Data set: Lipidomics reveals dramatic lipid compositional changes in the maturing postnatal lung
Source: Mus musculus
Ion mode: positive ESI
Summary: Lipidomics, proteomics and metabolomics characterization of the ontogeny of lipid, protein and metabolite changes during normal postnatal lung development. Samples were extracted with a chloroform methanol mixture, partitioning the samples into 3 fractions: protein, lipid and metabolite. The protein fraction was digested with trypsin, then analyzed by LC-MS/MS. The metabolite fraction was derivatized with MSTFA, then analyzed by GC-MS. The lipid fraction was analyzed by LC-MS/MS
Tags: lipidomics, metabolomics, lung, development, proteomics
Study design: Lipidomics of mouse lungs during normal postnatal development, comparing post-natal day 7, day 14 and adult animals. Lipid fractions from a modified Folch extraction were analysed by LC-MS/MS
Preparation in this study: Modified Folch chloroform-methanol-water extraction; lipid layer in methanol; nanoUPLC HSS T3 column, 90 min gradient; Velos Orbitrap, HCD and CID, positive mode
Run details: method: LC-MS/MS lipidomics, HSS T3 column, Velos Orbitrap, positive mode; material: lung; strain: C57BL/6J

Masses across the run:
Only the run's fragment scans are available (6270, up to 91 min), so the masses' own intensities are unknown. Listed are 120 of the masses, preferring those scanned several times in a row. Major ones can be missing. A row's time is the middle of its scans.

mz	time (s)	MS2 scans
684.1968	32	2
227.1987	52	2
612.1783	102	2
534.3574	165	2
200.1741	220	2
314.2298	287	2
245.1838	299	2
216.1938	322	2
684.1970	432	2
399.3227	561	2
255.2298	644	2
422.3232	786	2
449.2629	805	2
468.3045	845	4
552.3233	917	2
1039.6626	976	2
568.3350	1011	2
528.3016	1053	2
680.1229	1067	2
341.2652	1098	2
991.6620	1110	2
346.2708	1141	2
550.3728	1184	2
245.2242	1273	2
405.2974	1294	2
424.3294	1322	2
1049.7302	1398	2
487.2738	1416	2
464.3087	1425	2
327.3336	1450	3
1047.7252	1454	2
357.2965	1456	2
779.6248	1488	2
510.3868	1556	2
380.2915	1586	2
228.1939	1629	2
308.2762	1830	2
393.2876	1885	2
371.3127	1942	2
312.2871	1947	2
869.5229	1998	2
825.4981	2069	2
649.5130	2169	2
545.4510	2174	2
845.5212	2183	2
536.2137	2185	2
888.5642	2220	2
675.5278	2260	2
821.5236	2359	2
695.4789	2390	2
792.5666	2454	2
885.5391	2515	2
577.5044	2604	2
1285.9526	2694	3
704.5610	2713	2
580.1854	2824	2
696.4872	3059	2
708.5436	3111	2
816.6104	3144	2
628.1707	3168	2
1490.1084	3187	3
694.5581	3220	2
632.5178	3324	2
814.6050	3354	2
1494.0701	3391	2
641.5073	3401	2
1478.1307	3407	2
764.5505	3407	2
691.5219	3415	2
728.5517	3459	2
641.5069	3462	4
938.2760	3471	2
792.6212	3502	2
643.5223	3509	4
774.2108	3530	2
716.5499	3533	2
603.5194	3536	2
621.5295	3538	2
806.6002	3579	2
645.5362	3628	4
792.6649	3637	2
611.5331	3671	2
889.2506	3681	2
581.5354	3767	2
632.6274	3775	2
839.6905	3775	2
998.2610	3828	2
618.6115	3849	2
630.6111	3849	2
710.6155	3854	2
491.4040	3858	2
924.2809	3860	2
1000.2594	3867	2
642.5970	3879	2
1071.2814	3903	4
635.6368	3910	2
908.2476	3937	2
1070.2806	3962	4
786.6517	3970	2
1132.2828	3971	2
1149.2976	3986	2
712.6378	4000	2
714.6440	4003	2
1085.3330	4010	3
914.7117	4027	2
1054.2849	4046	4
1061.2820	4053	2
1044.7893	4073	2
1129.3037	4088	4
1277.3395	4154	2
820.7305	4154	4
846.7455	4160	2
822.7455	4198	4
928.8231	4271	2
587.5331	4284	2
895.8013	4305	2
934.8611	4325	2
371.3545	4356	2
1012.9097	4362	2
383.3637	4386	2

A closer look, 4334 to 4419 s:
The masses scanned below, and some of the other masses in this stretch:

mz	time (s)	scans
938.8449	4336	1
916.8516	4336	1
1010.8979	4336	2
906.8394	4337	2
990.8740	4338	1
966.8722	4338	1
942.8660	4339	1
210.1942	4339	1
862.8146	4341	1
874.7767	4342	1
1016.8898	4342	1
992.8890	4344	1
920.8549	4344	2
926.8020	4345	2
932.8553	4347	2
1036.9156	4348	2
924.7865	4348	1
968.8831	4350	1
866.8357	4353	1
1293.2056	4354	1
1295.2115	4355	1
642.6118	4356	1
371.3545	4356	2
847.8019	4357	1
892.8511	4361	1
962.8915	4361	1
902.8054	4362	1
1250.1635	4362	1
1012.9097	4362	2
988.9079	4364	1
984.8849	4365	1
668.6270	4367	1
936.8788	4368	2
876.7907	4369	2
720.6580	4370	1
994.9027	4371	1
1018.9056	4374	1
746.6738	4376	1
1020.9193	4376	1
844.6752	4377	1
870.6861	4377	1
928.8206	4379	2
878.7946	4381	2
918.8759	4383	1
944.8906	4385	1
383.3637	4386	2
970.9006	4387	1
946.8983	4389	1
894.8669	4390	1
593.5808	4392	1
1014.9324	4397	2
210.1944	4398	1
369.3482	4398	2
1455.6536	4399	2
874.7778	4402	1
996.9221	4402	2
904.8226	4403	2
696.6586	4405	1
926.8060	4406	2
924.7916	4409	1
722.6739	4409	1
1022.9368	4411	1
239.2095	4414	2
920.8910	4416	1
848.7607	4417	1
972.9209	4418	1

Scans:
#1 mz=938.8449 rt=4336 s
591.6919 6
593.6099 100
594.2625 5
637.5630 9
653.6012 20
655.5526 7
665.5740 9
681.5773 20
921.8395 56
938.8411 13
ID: Ion formula probably C61H112NO5+. A better scan would help confirm this.

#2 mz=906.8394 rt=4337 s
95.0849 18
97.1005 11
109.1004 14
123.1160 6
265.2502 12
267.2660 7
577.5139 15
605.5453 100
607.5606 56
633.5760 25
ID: Level 3: TG 54:1 | C57H108O6 | [M+NH4]+. Only the total of carbons and double bonds is known.
Peak assignments:
- 95.0849 C7H11+
- 97.1005 C7H13+
- 109.1004 C8H13+
- 123.1160 C9H15+
- 265.2502 C18H33O+
- 267.2660 C18H35O+
- 577.5139 C37H69O4+
- 605.5453 C39H73O4+
- 607.5606 C39H75O4+
- 633.5760 C41H77O4+

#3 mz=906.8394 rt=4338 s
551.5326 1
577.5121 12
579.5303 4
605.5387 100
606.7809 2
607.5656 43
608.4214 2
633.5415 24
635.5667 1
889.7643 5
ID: The ion is C57H112NO6+. A better scan would help confirm this.

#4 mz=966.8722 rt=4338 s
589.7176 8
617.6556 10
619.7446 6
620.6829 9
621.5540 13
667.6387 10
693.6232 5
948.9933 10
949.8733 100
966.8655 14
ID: Ion formula probably C63H116NO5+. A better scan would help confirm this. (p = 0.72).
Peak assignments:
- 617.6556 C43H85O+
- 621.5540 C43H73O2+
- 949.8733 C63H115NO4+•
Chance of each structure for C63H115NO5 [M+H]+:
- CCCCCCC=CCC=CCCCCCCCCCC(=O)OCCCCCCCCCCCC=CCC=CCCCCCCCCCCCC(=O)NC(CO)C(O)C=CCCCCCCCCC, p=0.04
- CCCCCCC=CCC=CCCCCCCCC(=O)OCCCCCC=CCC=CCCCCCCCCCC(=O)NC(CO)C(O)C=CCCCCCCCCCCCCCCCCCCC, p=0.04
- CCCCCCC=CCC=CCCCCCCCCCC(=O)OCCCCCCCCCCCC=CCC=CCCCCCCCCCC(=O)NC(CO)C(O)C=CCCCCCCCCCCC, p=0.03
- not listed, p=0.89

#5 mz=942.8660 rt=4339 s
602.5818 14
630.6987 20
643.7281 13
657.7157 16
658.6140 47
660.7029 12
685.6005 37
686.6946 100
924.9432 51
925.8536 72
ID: Ion formula probably C61H114NO5+. What was isolated is the M+2 isotope of that ion.

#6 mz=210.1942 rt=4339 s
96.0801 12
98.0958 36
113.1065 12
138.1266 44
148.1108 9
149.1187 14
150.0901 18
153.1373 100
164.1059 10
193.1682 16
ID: Likely formula C12H23N3 ([M+H]+, ion C12H24N3+). (p = 0.85).
Peak assignments:
- 96.0801 C6H10N+
- 98.0958 C6H12N+
- 113.1065 C6H13N2+
- 138.1266 C9H16N+
- 149.1187 C10H15N+•
- 153.1373 C9H17N2+
- 193.1682 C12H21N2+

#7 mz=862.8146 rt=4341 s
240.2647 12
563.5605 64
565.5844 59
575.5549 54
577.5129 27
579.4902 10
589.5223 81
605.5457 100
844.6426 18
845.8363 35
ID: Ion formula probably C55H108NO5+.

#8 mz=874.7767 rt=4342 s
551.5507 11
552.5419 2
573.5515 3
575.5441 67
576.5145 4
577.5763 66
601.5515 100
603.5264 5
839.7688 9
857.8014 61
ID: The ion is C55H104NO6+. (p = 0.98). Class: Glycerolipids. A better scan would help confirm this.
Peak assignments:
- 551.5507 C40H71+
- 601.5515 C40H73O3+

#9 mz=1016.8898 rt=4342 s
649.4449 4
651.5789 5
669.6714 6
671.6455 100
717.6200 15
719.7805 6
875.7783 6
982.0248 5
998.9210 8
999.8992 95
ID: Ion formula probably C67H118NO5+. (p = 0.53).
Peak assignments:
- 669.6714 C43H89O4+
- 671.6455 C49H83+
- 717.6200 C45H83NO5+•
- 875.7783 C59H103O4+

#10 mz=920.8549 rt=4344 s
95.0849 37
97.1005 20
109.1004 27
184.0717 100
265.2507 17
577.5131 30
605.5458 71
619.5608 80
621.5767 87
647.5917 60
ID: [M+NH4]+ of TG 55:1, C58H110O6 (rule-based lipid annotation).
Peak assignments:
- 95.0849 C7H11+
- 97.1005 C7H13+
- 109.1004 C8H13+
- 265.2507 C18H33O+
- 577.5131 C37H69O4+
- 605.5458 C39H73O4+
- 619.5608 C40H75O4+
- 621.5767 C40H77O4+
- 647.5917 C42H79O4+

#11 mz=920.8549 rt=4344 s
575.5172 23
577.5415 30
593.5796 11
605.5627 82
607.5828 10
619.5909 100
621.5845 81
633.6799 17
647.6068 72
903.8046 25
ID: The ion is C58H114NO6+.

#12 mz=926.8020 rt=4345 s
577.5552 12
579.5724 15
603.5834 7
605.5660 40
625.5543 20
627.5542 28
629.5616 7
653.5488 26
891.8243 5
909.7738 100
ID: Ion formula probably C59H106NO6+. What was isolated is the M+2 isotope of that ion. (p = 0.59)

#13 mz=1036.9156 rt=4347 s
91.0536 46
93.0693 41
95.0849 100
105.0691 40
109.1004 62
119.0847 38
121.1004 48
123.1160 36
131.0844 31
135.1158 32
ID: Ion formula probably C67H122NO6+.
Peak assignments:
- 91.0536 C7H7+
- 93.0693 C7H9+
- 95.0849 C7H11+
- 105.0691 C8H9+
- 109.1004 C8H13+
- 119.0847 C9H11+
- 121.1004 C9H13+
- 123.1160 C9H15+
- 131.0844 C10H11+
- 135.1158 C10H15+

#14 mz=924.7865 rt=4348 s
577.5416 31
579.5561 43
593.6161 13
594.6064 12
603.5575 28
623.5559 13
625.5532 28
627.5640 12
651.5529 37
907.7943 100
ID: Ion formula probably C57H107NNaO6+. This ion alone may not settle the call.

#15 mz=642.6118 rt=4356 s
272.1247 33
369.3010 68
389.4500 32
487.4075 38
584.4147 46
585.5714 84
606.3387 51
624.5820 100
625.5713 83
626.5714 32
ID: Ion formula probably C43H80NO2+. Some main peaks are unassigned, so the spectrum may be mixed.

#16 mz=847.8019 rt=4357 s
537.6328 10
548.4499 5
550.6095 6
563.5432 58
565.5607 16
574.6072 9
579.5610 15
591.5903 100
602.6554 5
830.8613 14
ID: Ion formula probably C55H107O5+. A better scan would help confirm this.

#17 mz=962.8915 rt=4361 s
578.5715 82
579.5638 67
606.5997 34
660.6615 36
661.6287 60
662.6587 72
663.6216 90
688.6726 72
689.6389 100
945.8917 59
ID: Ion formula probably C61H118NO6+. What was isolated is the M+2 isotope of that ion.

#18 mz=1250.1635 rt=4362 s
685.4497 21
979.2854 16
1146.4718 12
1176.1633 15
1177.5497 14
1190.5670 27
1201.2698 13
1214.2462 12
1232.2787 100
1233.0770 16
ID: Ion formula probably C86H153O4+. This ion alone may not settle the call. Some main peaks are unassigned, so the spectrum may be mixed.

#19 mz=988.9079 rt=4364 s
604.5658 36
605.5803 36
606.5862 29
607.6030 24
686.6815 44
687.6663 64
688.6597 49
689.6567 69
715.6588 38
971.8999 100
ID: Ion formula probably C63H120NO6+. What was isolated is the M+2 isotope of that ion.

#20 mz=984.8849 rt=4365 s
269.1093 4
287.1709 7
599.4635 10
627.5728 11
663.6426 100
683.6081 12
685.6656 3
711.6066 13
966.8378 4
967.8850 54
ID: Ion formula probably C63H118NO6+.

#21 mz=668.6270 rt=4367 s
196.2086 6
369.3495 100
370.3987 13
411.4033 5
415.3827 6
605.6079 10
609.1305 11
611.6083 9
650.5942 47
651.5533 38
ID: Level 3: CE 18:1 | C45H78O2 | [M+NH4]+.
Peak assignments:
- 369.3495 C27H45+
- 611.6083 C43H79O+
- 650.5942 C45H78O2+•

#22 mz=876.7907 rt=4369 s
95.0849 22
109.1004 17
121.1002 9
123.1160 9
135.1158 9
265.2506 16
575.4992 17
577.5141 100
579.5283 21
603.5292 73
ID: Lipid: TG 52:2 (C55H102O6, [M+NH4]+). Only the total of carbons and double bonds is known.
Peak assignments:
- 95.0849 C7H11+
- 109.1004 C8H13+
- 121.1002 C9H13+
- 123.1160 C9H15+
- 135.1158 C10H15+
- 265.2506 C18H33O+
- 575.4992 C37H67O4+
- 577.5141 C37H69O4+
- 603.5292 C39H71O4+

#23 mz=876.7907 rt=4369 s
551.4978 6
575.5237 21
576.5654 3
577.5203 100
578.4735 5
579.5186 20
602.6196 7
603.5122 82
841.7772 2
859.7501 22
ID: Ion formula probably C55H106NO6+.

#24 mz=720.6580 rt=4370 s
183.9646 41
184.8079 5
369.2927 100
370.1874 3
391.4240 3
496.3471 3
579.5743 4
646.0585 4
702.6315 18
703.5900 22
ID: Ion formula probably C49H86NO2+. A better scan would help confirm this. Some main peaks are unassigned, so the spectrum may be mixed.

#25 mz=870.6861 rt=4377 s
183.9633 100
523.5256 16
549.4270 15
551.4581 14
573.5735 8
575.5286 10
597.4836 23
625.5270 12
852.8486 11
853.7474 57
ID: Ion formula probably C50H97NO8P+. (p = 0.53).
Peak assignments:
- 183.9633 C2H3NO7P+
- 549.4270 C33H60NO3P+•
- 625.5270 C38H74O4P+

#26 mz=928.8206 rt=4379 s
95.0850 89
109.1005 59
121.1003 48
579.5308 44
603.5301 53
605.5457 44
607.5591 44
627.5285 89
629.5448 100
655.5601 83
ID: triacylglycerol; TG 56:4; C59H106O6; [M+NH4]+.
Peak assignments:
- 95.0850 C7H11+
- 109.1005 C8H13+
- 121.1003 C9H13+
- 579.5308 C37H71O4+
- 603.5301 C39H71O4+
- 605.5457 C39H73O4+
- 627.5285 C41H71O4+
- 629.5448 C41H73O4+
- 655.5601 C43H75O4+

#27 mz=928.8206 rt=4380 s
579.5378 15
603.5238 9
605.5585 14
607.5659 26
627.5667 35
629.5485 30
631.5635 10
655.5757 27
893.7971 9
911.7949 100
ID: The ion is C59H110NO6+. A better scan would help confirm this.

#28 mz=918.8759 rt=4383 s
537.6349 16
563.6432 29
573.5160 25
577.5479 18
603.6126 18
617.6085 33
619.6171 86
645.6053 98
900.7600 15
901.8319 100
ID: Ion formula probably C59H116NO5+.

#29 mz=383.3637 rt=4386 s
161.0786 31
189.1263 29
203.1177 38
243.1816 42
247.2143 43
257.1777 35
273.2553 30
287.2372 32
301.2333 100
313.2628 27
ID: The ion is C28H47+. A better scan would help confirm this. Some main peaks are unassigned, so the spectrum may be mixed.

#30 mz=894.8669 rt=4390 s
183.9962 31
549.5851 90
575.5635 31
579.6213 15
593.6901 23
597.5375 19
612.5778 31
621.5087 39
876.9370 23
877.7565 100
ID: Ion formula probably C57H114NO5+. What was isolated is the M+2 isotope of that ion.

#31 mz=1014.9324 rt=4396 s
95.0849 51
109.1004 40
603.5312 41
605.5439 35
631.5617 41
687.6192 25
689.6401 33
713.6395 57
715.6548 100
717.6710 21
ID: triacylglycerol; TG 62:3; C65H120O6; [M+NH4]+.
Peak assignments:
- 95.0849 C7H11+
- 109.1004 C8H13+
- 603.5312 C39H71O4+
- 605.5439 C39H73O4+
- 631.5617 C41H75O4+
- 689.6401 C45H85O4+
- 713.6395 C47H85O4+
- 715.6548 C47H87O4+
- 717.6710 C47H89O4+

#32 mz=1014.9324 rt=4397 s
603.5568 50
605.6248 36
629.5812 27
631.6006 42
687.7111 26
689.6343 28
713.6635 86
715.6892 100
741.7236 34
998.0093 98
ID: Ion formula probably C65H124NO6+.

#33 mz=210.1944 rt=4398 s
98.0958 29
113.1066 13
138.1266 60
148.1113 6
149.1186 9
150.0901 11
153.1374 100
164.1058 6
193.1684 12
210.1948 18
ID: Likely formula C12H23N3 ([M+H]+, ion C12H24N3+). (p = 0.85).
Peak assignments:
- 98.0958 C6H12N+
- 113.1066 C6H13N2+
- 138.1266 C9H16N+
- 153.1374 C9H17N2+
- 193.1684 C12H21N2+
- 210.1948 C12H24N3+ (precursor)

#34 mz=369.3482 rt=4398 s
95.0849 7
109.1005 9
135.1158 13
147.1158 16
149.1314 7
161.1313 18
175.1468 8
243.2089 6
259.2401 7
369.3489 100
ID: The ion is C27H45+. (p = 1.00). Class: Steroids and steroid derivatives.
Peak assignments:
- 95.0849 C7H11+
- 109.1005 C8H13+
- 135.1158 C10H15+
- 147.1158 C11H15+
- 149.1314 C11H17+
- 161.1313 C12H17+
- 175.1468 C13H19+
- 243.2089 C18H27+
- 259.2401 C19H31+
- 369.3489 C27H45+ (precursor)

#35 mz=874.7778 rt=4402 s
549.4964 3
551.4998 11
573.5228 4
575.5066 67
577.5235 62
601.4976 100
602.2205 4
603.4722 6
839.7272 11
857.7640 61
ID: Ion formula probably C55H104NO6+.

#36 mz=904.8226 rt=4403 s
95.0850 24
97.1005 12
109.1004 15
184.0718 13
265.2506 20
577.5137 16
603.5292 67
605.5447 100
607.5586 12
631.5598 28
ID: [M+NH4]+ of TG 54:2, C57H106O6 (rule-based lipid annotation).
Peak assignments:
- 95.0850 C7H11+
- 97.1005 C7H13+
- 109.1004 C8H13+
- 265.2506 C18H33O+
- 577.5137 C37H69O4+
- 603.5292 C39H71O4+
- 605.5447 C39H73O4+
- 631.5598 C41H75O4+

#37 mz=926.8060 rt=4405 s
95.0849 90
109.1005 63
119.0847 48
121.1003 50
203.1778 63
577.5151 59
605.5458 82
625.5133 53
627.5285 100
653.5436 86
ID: Lipid: TG 56:5 (C59H104O6, [M+NH4]+).
Peak assignments:
- 95.0849 C7H11+
- 109.1005 C8H13+
- 119.0847 C9H11+
- 121.1003 C9H13+
- 203.1778 C15H23+
- 577.5151 C37H69O4+
- 605.5458 C39H73O4+
- 625.5133 C41H69O4+
- 627.5285 C41H71O4+
- 653.5436 C43H73O4+

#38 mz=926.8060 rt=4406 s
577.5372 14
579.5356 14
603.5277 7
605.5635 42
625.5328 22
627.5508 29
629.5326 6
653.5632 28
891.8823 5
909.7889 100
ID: The ion is C59H108NO6+. A better scan would help confirm this.

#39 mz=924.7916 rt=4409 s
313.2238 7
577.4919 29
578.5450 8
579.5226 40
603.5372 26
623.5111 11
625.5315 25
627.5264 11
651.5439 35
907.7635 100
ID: The ion is C59H106NO6+.

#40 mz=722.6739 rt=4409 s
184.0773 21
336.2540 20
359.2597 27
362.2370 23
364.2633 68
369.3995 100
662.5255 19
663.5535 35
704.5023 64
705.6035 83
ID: Ion formula probably C49H88NO2+. A better scan would help confirm this.

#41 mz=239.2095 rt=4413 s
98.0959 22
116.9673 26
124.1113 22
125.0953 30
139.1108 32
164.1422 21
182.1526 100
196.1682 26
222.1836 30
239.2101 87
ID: Likely formula C14H26N2O ([M+H]+, ion C14H27N2O+). (p = 0.71).
Peak assignments:
- 98.0959 C6H12N+
- 124.1113 C8H14N+
- 125.0953 C8H13O+
- 139.1108 C9H15O+
- 164.1422 C11H18N+
- 182.1526 C11H20NO+
- 196.1682 C12H22NO+
- 222.1836 C14H24NO+
- 239.2101 C14H27N2O+ (precursor)

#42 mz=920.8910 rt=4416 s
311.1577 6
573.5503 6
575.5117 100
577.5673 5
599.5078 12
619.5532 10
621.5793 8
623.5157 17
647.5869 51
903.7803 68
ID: Ion formula probably C59H118NO5+. A better scan would help confirm this. Some main peaks are unassigned, so the spectrum may be mixed.

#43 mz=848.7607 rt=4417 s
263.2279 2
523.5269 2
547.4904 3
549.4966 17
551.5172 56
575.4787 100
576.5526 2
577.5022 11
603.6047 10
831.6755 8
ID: Ion formula probably C53H102NO6+. A better scan would help confirm this. Some main peaks are unassigned, so the spectrum may be mixed.

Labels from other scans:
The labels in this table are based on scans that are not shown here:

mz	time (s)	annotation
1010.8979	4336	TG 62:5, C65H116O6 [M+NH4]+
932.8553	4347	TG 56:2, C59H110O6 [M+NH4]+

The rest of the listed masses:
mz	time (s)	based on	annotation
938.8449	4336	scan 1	tentatively C61H112NO5+
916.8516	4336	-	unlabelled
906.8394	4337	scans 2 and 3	TG 54:1, C57H108O6 [M+NH4]+
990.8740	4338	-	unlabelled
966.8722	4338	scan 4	tentatively C63H116NO5+
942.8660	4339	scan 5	perhaps an isotope peak of C61H114NO5+
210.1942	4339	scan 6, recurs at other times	probably C12H23N3 [M+H]+ (perhaps background, or a peak's tail)
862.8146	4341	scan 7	tentatively C55H108NO5+
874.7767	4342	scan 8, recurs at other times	probably C55H104NO6+ (perhaps background, or a peak's tail)
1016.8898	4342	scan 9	tentatively C67H118NO5+
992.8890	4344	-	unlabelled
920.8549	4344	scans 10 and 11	TG 55:1, C58H110O6 [M+NH4]+
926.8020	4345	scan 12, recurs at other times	perhaps an isotope peak of C59H106NO6+ (perhaps background, or a peak's tail)
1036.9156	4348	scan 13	tentatively C67H122NO6+
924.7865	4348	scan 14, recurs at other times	tentatively C57H107NNaO6+ (perhaps background, or a peak's tail)
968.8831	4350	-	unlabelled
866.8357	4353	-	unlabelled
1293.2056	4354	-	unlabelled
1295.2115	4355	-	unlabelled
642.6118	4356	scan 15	tentatively C43H80NO2+ (the spectrum may be mixed)
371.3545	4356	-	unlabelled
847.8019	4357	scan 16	tentatively C55H107O5+
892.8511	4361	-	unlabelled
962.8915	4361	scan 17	perhaps an isotope peak of C61H118NO6+
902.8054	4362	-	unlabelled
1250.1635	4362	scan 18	tentatively C86H153O4+ (the spectrum may be mixed)
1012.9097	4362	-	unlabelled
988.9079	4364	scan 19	perhaps an isotope peak of C63H120NO6+
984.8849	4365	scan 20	tentatively C63H118NO6+
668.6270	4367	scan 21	CE 18:1, C45H78O2 [M+NH4]+
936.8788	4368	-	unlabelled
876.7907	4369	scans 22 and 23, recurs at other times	TG 52:2, C55H102O6 [M+NH4]+ (perhaps background, or a peak's tail)
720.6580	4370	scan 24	tentatively C49H86NO2+ (the spectrum may be mixed)
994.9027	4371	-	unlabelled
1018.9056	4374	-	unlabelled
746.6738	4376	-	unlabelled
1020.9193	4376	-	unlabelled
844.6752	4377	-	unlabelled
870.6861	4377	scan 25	tentatively C50H97NO8P+
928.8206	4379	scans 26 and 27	TG 56:4, C59H106O6 [M+NH4]+
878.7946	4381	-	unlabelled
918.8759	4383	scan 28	tentatively C59H116NO5+
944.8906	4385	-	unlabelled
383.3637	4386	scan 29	probably C28H47+ (the spectrum may be mixed)
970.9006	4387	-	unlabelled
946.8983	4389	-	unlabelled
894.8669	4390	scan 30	perhaps an isotope peak of C57H114NO5+
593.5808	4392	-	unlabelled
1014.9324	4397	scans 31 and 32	TG 62:3, C65H120O6 [M+NH4]+
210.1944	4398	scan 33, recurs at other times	probably C12H23N3 [M+H]+ (perhaps background, or a peak's tail)
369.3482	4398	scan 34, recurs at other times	C27H45+ (perhaps background, or a peak's tail)
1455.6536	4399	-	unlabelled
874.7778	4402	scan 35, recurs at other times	tentatively C55H104NO6+ (perhaps background, or a peak's tail)
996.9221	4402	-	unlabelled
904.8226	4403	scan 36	TG 54:2, C57H106O6 [M+NH4]+
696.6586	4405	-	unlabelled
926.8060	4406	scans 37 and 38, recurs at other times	TG 56:5, C59H104O6 [M+NH4]+ (perhaps background, or a peak's tail)
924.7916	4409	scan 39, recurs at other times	probably C59H106NO6+ (perhaps background, or a peak's tail)
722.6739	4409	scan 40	tentatively C49H88NO2+
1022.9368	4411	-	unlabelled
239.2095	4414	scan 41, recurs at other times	probably C14H26N2O [M+H]+ (perhaps background, or a peak's tail)
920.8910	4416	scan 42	tentatively C59H118NO5+ (the spectrum may be mixed)
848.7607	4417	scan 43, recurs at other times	tentatively C53H102NO6+ (the spectrum may be mixed) (perhaps background, or a peak's tail)
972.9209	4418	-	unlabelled